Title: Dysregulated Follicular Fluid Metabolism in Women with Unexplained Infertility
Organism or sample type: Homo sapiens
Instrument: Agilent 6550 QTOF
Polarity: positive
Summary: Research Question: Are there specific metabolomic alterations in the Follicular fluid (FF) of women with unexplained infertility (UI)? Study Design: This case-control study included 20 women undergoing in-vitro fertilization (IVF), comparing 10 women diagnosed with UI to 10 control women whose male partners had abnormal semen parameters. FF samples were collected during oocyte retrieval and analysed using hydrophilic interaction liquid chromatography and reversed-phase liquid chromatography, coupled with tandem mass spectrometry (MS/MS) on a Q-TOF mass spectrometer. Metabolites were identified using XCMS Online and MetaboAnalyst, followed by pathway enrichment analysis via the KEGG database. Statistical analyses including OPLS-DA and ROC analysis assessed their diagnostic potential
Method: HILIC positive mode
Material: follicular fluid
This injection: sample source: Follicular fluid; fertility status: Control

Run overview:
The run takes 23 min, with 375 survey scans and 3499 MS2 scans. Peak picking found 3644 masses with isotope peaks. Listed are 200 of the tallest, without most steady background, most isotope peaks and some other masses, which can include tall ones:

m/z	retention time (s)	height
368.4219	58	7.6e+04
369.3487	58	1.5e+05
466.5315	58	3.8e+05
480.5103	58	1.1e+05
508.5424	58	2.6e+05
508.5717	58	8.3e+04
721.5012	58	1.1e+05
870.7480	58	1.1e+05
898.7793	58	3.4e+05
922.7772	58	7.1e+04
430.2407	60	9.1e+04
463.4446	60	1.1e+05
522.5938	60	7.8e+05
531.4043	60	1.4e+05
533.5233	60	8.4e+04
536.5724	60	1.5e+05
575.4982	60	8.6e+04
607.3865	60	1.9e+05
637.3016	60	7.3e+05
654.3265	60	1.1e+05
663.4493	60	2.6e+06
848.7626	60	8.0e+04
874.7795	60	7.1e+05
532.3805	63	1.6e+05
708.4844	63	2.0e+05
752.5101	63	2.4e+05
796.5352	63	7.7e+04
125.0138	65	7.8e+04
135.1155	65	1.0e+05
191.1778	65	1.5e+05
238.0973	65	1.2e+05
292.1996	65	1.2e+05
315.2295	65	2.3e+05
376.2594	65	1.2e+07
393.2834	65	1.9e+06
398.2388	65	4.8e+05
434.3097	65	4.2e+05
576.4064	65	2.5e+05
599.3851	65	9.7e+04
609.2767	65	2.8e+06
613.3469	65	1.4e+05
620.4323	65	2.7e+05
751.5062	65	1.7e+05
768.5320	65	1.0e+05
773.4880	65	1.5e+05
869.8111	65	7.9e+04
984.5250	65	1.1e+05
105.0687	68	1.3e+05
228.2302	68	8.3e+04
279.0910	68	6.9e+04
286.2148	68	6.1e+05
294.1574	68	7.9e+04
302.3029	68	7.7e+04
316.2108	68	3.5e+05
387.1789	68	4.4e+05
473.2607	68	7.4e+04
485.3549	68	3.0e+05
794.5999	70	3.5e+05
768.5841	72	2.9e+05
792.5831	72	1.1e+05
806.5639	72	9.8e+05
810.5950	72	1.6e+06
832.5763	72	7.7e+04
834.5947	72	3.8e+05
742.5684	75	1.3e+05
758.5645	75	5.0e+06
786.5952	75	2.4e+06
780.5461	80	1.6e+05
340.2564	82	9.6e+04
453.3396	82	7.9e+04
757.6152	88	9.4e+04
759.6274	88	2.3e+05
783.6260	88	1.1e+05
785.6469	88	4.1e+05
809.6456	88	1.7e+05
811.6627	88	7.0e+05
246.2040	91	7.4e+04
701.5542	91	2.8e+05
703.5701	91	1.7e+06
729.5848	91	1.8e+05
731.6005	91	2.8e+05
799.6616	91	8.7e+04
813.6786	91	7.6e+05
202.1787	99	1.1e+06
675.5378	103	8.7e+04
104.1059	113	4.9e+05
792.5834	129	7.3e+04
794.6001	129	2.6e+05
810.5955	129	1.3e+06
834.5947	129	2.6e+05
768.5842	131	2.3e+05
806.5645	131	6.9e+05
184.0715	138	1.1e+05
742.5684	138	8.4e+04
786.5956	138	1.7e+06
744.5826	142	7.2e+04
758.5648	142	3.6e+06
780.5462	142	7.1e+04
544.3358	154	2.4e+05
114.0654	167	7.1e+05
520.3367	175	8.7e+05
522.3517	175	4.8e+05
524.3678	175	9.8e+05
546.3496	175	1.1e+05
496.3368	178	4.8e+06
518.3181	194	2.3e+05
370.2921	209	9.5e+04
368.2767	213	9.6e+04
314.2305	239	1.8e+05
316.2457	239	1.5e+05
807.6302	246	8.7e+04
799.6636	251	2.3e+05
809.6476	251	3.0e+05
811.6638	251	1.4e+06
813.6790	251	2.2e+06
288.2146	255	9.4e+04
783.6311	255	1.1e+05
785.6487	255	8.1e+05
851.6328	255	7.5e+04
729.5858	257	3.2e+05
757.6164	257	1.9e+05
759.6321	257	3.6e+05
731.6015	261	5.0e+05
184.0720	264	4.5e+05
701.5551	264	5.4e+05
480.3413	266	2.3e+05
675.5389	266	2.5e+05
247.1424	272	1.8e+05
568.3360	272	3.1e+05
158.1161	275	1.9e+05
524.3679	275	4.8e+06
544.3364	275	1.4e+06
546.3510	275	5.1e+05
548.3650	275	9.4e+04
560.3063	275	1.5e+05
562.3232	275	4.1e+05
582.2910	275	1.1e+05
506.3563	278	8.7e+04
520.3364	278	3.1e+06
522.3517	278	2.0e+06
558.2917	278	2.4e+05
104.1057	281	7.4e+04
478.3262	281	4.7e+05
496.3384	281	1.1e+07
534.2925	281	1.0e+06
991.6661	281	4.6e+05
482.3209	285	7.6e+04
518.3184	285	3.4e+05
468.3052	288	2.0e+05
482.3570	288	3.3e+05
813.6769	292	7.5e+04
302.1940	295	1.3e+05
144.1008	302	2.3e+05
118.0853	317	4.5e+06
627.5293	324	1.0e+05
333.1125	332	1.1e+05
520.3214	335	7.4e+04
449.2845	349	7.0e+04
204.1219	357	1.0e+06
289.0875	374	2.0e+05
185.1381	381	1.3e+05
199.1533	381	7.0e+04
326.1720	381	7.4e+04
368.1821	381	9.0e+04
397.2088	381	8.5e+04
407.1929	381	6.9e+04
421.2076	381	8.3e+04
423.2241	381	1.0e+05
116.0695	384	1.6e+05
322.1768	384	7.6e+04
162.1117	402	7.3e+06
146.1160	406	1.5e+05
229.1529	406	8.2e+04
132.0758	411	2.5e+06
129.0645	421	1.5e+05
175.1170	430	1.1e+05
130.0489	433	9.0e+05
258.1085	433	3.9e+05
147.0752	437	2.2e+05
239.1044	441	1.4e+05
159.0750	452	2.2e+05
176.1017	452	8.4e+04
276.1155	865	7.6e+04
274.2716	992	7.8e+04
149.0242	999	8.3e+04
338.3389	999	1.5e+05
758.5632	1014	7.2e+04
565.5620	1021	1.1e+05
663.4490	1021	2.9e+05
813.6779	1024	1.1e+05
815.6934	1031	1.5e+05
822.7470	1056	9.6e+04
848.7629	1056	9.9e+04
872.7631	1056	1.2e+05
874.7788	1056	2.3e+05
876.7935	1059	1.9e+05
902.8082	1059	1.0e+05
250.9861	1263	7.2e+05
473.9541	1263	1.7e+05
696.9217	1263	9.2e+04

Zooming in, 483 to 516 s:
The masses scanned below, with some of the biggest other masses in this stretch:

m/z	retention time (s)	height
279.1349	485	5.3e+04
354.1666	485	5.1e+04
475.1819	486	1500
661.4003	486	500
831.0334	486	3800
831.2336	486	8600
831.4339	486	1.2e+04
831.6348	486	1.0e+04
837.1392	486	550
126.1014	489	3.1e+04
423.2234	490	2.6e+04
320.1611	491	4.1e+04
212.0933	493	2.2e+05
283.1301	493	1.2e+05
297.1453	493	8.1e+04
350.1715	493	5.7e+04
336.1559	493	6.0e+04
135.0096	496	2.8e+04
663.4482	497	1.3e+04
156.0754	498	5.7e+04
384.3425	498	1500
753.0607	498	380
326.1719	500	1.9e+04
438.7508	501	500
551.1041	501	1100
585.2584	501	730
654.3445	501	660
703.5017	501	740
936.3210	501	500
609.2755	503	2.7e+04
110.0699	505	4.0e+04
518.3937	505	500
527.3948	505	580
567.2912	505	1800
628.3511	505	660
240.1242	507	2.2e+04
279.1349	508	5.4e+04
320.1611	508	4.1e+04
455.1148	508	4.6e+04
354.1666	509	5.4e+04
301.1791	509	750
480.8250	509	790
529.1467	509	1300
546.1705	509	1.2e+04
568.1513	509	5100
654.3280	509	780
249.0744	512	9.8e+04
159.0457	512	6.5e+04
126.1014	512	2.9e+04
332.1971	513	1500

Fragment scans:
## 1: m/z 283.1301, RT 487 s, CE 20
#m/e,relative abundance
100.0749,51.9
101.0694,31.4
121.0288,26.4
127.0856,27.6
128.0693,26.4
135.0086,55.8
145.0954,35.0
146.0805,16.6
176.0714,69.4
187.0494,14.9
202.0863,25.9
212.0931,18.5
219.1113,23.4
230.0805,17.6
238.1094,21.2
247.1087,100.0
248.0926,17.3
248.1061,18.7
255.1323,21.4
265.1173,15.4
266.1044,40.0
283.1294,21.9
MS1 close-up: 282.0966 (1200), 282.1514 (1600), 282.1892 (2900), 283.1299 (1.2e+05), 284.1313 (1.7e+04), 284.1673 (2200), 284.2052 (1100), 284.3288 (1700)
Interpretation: Ion C10H23N2O5S+, likely [M+H]+ of C10H22N2O5S; structure open.
Peak assignments: 100.0749: C5H10NO+; 101.0694: C4H9N2O+; 127.0856: C6H11N2O+; 128.0693: C6H10NO2+; 145.0954: C6H13N2O2+; 146.0805: C6H12NO3+; 176.0714: C7H14NO2S+; 212.0931: C7H18NO4S+ (C3H5NO lost); 247.1087: C10H19N2O3S+ (2 H2O lost); 248.0926: C10H18NO4S+ (H2O + NH3 lost); 283.1294: precursor

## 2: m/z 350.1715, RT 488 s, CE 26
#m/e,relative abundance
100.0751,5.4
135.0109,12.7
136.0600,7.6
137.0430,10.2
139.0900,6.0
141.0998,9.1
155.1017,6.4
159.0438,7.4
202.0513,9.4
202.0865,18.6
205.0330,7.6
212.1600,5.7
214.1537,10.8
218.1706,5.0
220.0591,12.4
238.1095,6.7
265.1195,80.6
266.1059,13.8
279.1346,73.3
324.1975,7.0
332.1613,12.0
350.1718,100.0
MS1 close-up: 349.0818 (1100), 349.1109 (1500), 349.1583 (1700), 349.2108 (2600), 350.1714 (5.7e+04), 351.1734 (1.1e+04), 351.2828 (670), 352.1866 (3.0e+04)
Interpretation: Losses from the precursor: H2O to 332.1613. Formula candidates: C22H24NO3+, score 0.65; C14H28N3O5S+, score 0.10. If right, neutral C22H23NO3, [M+H]+. Under C22H24NO3+: fragments: 332.1613 C22H22NO2+, 279.1346 C19H19O2+, 265.1195 C18H17O2+, 100.0751 C5H10NO+. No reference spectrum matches.

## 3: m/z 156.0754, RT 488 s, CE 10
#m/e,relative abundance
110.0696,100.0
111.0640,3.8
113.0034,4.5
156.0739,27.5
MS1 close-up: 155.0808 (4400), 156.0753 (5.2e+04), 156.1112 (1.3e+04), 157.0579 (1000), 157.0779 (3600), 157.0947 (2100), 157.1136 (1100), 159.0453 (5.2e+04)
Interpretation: Ion formula probably C6H10N3O2+.
Candidates for C6H9N3O2 [M+H]+, with the chance of each: 0.07 histidine, NC(Cc1c[nH]cn1)C(=O)O; 0.05 3-(1-Pyrazolyl)-alanine, NC(Cn1cccn1)C(=O)O; 0.88 none of these
Peak assignments: 110.0696: C5H8N3+ (CH2O2 lost); 156.0739: precursor

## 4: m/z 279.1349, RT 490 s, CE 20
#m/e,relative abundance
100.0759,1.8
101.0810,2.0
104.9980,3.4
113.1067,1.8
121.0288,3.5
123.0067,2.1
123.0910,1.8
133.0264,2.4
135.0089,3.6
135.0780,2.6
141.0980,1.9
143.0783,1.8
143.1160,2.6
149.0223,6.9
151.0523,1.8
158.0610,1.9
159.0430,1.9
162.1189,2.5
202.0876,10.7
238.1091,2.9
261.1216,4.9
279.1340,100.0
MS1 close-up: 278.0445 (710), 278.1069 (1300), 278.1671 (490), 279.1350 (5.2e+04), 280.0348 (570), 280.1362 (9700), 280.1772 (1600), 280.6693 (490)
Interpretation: Low-mass fragments fit 143.1160 C7H15N2O+, 101.0810 C3H9N4+. No confident formula. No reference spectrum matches.

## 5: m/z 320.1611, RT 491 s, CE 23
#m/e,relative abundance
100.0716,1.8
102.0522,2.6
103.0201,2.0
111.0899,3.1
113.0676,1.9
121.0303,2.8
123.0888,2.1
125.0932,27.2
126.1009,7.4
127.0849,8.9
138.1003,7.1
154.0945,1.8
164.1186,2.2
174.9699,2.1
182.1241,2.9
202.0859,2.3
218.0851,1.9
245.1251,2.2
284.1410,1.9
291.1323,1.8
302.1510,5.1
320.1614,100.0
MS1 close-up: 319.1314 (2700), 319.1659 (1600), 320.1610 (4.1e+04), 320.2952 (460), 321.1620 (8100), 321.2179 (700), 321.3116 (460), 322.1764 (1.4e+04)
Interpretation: Losses from the precursor: H2O to 302.1510. Formula candidates: C13H26N3O4S+, score 0.67. If right, neutral C13H25N3O4S, [M+H]+. Under C13H26N3O4S+: fragment formulas: 302.1510 C13H24N3O3S+, 138.1003 C7H12N3+, 127.0849 C6H11N2O+, 126.1009 C6H12N3+, 121.0303 C4H9O2S+, 111.0899 C6H11N2+, 103.0201 C4H7OS+. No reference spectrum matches.

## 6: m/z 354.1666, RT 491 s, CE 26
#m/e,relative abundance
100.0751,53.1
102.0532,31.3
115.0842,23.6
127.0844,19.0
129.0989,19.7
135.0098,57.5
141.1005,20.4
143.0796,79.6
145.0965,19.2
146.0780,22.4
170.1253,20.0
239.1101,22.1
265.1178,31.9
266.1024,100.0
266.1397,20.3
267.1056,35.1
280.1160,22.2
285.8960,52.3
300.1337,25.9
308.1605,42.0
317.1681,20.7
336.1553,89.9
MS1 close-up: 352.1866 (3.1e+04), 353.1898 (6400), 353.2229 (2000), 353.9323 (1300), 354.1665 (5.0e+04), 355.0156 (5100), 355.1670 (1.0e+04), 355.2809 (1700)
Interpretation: Losses from the precursor: H2O to 336.1553, CH2O2 to 308.1605, 3 H2O to 300.1337. Low-mass fragments fit 143.0796 C6H11N2O2+, 141.1005 C7H13N2O+. No confident formula. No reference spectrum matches.

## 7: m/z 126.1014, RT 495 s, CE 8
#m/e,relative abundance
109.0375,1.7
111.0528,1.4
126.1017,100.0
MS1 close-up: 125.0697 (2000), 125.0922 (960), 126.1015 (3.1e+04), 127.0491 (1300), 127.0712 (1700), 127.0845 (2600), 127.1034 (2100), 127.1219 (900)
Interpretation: Composition C6H12N3+; not identified further. A better scan would help confirm this.

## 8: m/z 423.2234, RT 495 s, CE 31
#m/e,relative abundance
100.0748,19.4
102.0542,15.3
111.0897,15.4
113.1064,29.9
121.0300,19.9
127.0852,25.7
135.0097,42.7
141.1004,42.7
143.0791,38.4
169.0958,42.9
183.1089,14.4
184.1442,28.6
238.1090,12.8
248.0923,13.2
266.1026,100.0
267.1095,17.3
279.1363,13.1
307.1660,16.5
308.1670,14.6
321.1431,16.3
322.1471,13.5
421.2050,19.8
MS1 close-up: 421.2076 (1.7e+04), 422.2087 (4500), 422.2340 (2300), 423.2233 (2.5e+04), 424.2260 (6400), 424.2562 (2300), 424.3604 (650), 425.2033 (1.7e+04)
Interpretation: Low-mass fragments fit 169.0958 C8H13N2O2+, 141.1004 C7H13N2O+, 127.0852 C6H11N2O+, 113.1064 C6H13N2+, 102.0542 C4H8NO2+, 100.0748 C5H10NO+. No confident formula. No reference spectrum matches.

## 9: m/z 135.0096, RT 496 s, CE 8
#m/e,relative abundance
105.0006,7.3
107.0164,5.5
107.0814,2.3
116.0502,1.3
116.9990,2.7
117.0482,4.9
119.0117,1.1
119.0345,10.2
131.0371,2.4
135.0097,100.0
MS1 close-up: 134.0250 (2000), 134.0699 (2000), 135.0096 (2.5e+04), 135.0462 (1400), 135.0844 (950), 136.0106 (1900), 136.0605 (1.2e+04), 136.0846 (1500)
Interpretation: Losses from the precursor: H2O to 116.9990. No confident formula. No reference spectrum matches.

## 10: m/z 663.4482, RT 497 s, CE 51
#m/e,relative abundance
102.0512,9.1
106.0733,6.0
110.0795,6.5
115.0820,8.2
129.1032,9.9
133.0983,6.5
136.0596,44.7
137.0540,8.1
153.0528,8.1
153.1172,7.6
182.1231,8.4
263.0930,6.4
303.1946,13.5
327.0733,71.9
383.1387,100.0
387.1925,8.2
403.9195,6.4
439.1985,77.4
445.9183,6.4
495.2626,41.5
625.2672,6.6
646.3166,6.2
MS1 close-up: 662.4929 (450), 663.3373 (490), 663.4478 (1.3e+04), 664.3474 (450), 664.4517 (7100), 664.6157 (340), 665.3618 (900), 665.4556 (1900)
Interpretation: Composition C42H64O4P+; not identified further.

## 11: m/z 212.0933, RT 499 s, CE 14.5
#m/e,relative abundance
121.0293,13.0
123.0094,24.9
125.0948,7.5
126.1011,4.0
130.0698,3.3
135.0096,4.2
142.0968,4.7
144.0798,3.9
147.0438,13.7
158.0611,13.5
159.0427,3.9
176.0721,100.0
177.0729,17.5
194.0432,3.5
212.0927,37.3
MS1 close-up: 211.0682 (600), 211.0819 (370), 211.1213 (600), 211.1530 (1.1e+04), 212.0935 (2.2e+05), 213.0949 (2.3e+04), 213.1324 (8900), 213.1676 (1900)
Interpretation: Losses from the precursor: 2 H2O to 176.0721, 3 H2O to 158.0611, C3H9NO2 to 121.0293. Formula candidates: C7H18NO4S+, score 0.33. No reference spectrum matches.

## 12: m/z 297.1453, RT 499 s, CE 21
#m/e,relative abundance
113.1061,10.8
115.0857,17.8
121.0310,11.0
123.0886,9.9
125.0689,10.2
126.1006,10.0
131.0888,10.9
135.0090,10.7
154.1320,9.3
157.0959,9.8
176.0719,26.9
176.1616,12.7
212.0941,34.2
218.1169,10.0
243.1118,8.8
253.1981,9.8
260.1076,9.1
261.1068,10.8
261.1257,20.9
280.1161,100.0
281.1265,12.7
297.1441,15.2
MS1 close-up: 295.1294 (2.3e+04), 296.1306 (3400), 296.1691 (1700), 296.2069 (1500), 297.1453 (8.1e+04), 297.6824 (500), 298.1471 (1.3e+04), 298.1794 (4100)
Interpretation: Low-mass fragments fit 154.1320 C8H16N3+, 115.0857 C5H11N2O+, 113.1061 C6H13N2+. No confident formula. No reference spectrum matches.

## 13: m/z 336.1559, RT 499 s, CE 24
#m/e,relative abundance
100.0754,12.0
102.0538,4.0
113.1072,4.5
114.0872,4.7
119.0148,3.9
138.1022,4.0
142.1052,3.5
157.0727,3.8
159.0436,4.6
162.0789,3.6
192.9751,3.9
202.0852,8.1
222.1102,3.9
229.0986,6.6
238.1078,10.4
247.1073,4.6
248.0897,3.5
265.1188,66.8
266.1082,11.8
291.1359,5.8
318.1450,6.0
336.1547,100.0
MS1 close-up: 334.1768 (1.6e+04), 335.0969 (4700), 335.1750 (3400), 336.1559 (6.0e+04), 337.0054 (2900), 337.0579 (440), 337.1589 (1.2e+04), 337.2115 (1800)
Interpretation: Low-mass fragments fit 102.0538 C4H8NO2+. Formula candidates: C13H26N3O5S+, score 0.13. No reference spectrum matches.

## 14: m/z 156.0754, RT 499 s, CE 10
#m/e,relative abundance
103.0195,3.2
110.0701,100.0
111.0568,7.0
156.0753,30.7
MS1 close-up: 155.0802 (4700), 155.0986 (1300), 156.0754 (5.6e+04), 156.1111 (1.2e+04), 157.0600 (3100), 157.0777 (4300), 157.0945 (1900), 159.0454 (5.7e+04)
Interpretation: [M+H]+ of C6H9N3O2, probably histidine, NC(Cc1c[nH]cn1)C(=O)O. A better scan would help confirm this.
Candidates for C6H9N3O2 [M+H]+, with the chance of each: 0.86 histidine, NC(Cc1c[nH]cn1)C(=O)O; 0.14 none of these
Peak assignments: 110.0701: C5H8N3+ histidine immonium; 156.0753: precursor

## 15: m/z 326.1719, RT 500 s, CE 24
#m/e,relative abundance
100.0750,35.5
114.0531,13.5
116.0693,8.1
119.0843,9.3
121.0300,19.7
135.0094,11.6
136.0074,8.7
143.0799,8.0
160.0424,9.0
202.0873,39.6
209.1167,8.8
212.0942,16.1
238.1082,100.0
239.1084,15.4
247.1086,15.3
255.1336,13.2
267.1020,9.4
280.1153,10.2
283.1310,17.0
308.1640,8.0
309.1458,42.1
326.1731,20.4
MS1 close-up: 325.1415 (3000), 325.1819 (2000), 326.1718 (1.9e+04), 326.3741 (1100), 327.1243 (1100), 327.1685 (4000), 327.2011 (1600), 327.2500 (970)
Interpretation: Losses from the precursor: NH3 to 309.1458. Low-mass fragments fit 119.0843 C9H11+, 116.0693 C5H10NO2+, 100.0750 C5H10NO+. No confident formula. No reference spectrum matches.

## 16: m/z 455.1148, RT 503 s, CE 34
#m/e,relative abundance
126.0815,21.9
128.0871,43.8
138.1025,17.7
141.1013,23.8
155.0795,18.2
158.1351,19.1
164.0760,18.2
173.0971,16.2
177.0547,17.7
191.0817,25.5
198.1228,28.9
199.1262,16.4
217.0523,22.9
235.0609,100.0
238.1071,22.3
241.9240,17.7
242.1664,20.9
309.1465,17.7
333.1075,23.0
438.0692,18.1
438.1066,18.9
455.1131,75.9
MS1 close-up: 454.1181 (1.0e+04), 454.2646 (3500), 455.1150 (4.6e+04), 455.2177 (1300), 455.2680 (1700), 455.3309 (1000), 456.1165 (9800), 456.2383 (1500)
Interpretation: Low-mass fragments fit 155.0795 C7H11N2O2+. No confident formula. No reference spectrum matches.

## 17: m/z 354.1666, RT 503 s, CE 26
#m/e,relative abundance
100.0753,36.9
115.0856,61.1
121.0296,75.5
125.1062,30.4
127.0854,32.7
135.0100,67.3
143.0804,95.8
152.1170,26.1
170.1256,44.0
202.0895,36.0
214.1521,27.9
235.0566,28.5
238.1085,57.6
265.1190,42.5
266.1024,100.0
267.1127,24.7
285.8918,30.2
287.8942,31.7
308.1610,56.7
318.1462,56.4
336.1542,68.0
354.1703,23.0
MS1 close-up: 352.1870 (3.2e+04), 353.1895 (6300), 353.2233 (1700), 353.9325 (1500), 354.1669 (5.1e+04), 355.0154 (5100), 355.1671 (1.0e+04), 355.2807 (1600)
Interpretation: Losses from the precursor: 2 H2O to 318.1462, CH2O2 to 308.1610. Low-mass fragments fit 152.1170 C8H14N3+, 143.0804 C6H11N2O2+, 127.0854 C6H11N2O+, 125.1062 C7H13N2+, 115.0856 C5H11N2O+. No confident formula. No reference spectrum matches.

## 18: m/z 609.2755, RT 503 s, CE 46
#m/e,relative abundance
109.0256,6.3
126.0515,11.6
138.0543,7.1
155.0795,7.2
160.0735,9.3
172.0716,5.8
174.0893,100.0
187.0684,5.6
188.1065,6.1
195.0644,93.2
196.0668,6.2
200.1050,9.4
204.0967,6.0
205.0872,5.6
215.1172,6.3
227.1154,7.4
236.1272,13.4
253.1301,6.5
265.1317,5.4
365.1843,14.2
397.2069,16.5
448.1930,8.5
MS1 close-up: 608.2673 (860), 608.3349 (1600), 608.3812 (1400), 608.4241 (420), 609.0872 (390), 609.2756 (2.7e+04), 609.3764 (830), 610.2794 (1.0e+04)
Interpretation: Reserpine, COC(=O)C1C2CC3c4[nH]c5cc(OC)ccc5c4CCN3CC2CC(OC(=O)c2cc(OC)c(OC)c(OC)c2)C1OC or a close isomer (C33H40N2O9, [M+H]+).

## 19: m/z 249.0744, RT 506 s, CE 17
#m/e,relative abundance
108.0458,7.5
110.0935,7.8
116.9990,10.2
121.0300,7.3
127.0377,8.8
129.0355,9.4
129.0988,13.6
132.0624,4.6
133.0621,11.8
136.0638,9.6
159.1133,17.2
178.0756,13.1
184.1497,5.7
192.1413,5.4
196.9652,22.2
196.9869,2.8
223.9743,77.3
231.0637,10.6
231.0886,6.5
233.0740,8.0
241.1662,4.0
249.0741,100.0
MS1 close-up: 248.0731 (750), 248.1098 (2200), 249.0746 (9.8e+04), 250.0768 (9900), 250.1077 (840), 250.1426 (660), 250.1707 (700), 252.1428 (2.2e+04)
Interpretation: Losses from the precursor: H2O to 231.0637. Low-mass fragments fit 127.0377 C6H7O3+. No confident formula. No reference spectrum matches.

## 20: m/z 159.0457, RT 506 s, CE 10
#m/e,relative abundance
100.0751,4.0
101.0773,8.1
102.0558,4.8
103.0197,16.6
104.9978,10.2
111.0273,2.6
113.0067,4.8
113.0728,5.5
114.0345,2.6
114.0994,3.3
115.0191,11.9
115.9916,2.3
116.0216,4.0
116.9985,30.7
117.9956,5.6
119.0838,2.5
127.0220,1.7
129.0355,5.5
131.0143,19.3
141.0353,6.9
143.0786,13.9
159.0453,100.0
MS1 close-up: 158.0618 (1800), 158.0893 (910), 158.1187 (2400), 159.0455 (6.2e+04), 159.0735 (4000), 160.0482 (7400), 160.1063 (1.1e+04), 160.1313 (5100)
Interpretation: Losses from the precursor: H2O to 141.0353, C2H4 to 131.0143, CH2O to 129.0355, C3H6 to 116.9985. No confident formula. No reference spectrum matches.

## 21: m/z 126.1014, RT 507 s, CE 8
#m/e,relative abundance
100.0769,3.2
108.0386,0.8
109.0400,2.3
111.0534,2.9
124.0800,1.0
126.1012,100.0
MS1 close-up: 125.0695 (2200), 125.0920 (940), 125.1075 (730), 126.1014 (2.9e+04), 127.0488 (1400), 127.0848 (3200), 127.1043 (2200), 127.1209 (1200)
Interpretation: Composition C6H12N3+; not identified further. A better scan would help confirm this.

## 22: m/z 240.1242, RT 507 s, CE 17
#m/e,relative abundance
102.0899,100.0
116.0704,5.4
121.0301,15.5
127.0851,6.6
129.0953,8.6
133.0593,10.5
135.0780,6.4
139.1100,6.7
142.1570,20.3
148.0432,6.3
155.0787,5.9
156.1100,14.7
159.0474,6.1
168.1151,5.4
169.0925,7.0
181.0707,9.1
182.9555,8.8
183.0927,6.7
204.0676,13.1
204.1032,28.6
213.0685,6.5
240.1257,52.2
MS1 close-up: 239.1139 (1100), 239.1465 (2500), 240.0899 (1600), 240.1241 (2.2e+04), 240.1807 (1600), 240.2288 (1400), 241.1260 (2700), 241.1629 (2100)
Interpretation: Losses from the precursor: 2 H2O to 204.1032. Low-mass fragments fit 102.0899 C5H12NO+. No confident formula. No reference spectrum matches.

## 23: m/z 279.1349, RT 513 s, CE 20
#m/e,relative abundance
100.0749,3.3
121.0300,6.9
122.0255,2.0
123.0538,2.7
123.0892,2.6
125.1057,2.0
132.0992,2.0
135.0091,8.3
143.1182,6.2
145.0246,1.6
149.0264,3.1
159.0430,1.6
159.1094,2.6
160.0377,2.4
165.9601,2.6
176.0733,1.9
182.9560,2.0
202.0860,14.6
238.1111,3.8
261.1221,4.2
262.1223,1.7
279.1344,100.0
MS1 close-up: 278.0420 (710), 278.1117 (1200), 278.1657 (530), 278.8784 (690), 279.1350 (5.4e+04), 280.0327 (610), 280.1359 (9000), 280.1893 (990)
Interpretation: Low-mass fragments fit 125.1057 C7H13N2+, 100.0749 C5H10NO+. No confident formula. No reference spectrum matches.

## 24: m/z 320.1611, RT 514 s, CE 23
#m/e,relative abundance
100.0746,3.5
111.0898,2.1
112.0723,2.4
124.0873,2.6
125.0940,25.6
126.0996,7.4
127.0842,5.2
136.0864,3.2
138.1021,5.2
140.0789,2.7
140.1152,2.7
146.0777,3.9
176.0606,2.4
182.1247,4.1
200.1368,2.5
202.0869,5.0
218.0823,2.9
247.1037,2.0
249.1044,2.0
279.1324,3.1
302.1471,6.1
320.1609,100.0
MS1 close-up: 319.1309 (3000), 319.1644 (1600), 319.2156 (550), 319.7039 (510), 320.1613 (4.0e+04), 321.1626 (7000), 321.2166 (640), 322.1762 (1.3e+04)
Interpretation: Low-mass fragments fit 100.0746 C5H10NO+. No confident formula. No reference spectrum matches.

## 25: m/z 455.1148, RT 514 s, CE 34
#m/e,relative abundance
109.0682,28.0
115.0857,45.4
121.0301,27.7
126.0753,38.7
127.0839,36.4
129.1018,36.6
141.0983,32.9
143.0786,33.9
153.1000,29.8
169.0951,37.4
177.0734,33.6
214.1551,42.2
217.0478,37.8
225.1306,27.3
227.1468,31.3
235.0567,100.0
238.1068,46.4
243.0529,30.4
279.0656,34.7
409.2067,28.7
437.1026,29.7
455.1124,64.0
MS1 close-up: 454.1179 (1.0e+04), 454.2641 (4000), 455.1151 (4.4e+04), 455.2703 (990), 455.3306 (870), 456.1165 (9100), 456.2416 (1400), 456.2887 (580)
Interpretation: Losses from the precursor: H2O to 437.1026. Low-mass fragments fit 169.0951 C8H13N2O2+, 115.0857 C5H11N2O+. No confident formula. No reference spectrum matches.

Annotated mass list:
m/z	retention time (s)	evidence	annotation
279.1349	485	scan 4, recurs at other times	unknown (perhaps background, or a peak's tail)
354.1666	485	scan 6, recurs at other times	unknown (perhaps background, or a peak's tail)
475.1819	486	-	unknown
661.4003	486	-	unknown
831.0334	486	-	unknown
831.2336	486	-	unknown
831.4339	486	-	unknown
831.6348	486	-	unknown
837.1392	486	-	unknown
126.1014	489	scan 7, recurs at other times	probably C6H12N3+ (perhaps background, or a peak's tail)
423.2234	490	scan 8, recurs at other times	unknown (perhaps background, or a peak's tail)
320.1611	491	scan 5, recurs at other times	unknown (perhaps background, or a peak's tail)
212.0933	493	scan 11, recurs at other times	unknown (perhaps background, or a peak's tail)
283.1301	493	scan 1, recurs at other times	probably C10H22N2O5S [M+H]+ (perhaps background, or a peak's tail)
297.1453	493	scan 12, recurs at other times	unknown (perhaps background, or a peak's tail)
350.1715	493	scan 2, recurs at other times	unknown (perhaps background, or a peak's tail)
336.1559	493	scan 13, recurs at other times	unknown (perhaps background, or a peak's tail)
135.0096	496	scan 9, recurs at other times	unknown (perhaps background, or a peak's tail)
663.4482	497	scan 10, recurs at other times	probably C42H64O4P+ (perhaps background, or a peak's tail)
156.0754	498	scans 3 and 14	likely histidine, C6H9N3O2 [M+H]+
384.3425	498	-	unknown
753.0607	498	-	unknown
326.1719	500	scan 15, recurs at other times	unknown (perhaps background, or a peak's tail)
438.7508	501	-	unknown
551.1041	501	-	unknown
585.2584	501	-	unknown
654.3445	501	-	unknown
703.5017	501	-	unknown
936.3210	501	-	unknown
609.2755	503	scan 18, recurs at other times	likely Reserpine or an isomer, C33H40N2O9 [M+H]+, often an added standard (perhaps background, or a peak's tail)
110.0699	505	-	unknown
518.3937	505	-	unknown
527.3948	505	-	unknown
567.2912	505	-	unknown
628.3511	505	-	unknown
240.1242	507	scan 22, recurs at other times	unknown (perhaps background, or a peak's tail)
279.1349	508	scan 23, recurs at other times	unknown (perhaps background, or a peak's tail)
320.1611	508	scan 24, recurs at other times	unknown (perhaps background, or a peak's tail)
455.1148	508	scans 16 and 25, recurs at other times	unknown (perhaps background, or a peak's tail)
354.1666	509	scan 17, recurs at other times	unknown (perhaps background, or a peak's tail)
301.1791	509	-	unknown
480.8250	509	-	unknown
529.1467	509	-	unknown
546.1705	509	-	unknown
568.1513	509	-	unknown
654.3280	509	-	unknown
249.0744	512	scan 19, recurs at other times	unknown (perhaps background, or a peak's tail)
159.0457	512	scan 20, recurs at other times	unknown (perhaps background, or a peak's tail)
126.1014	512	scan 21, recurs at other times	probably C6H12N3+ (perhaps background, or a peak's tail)
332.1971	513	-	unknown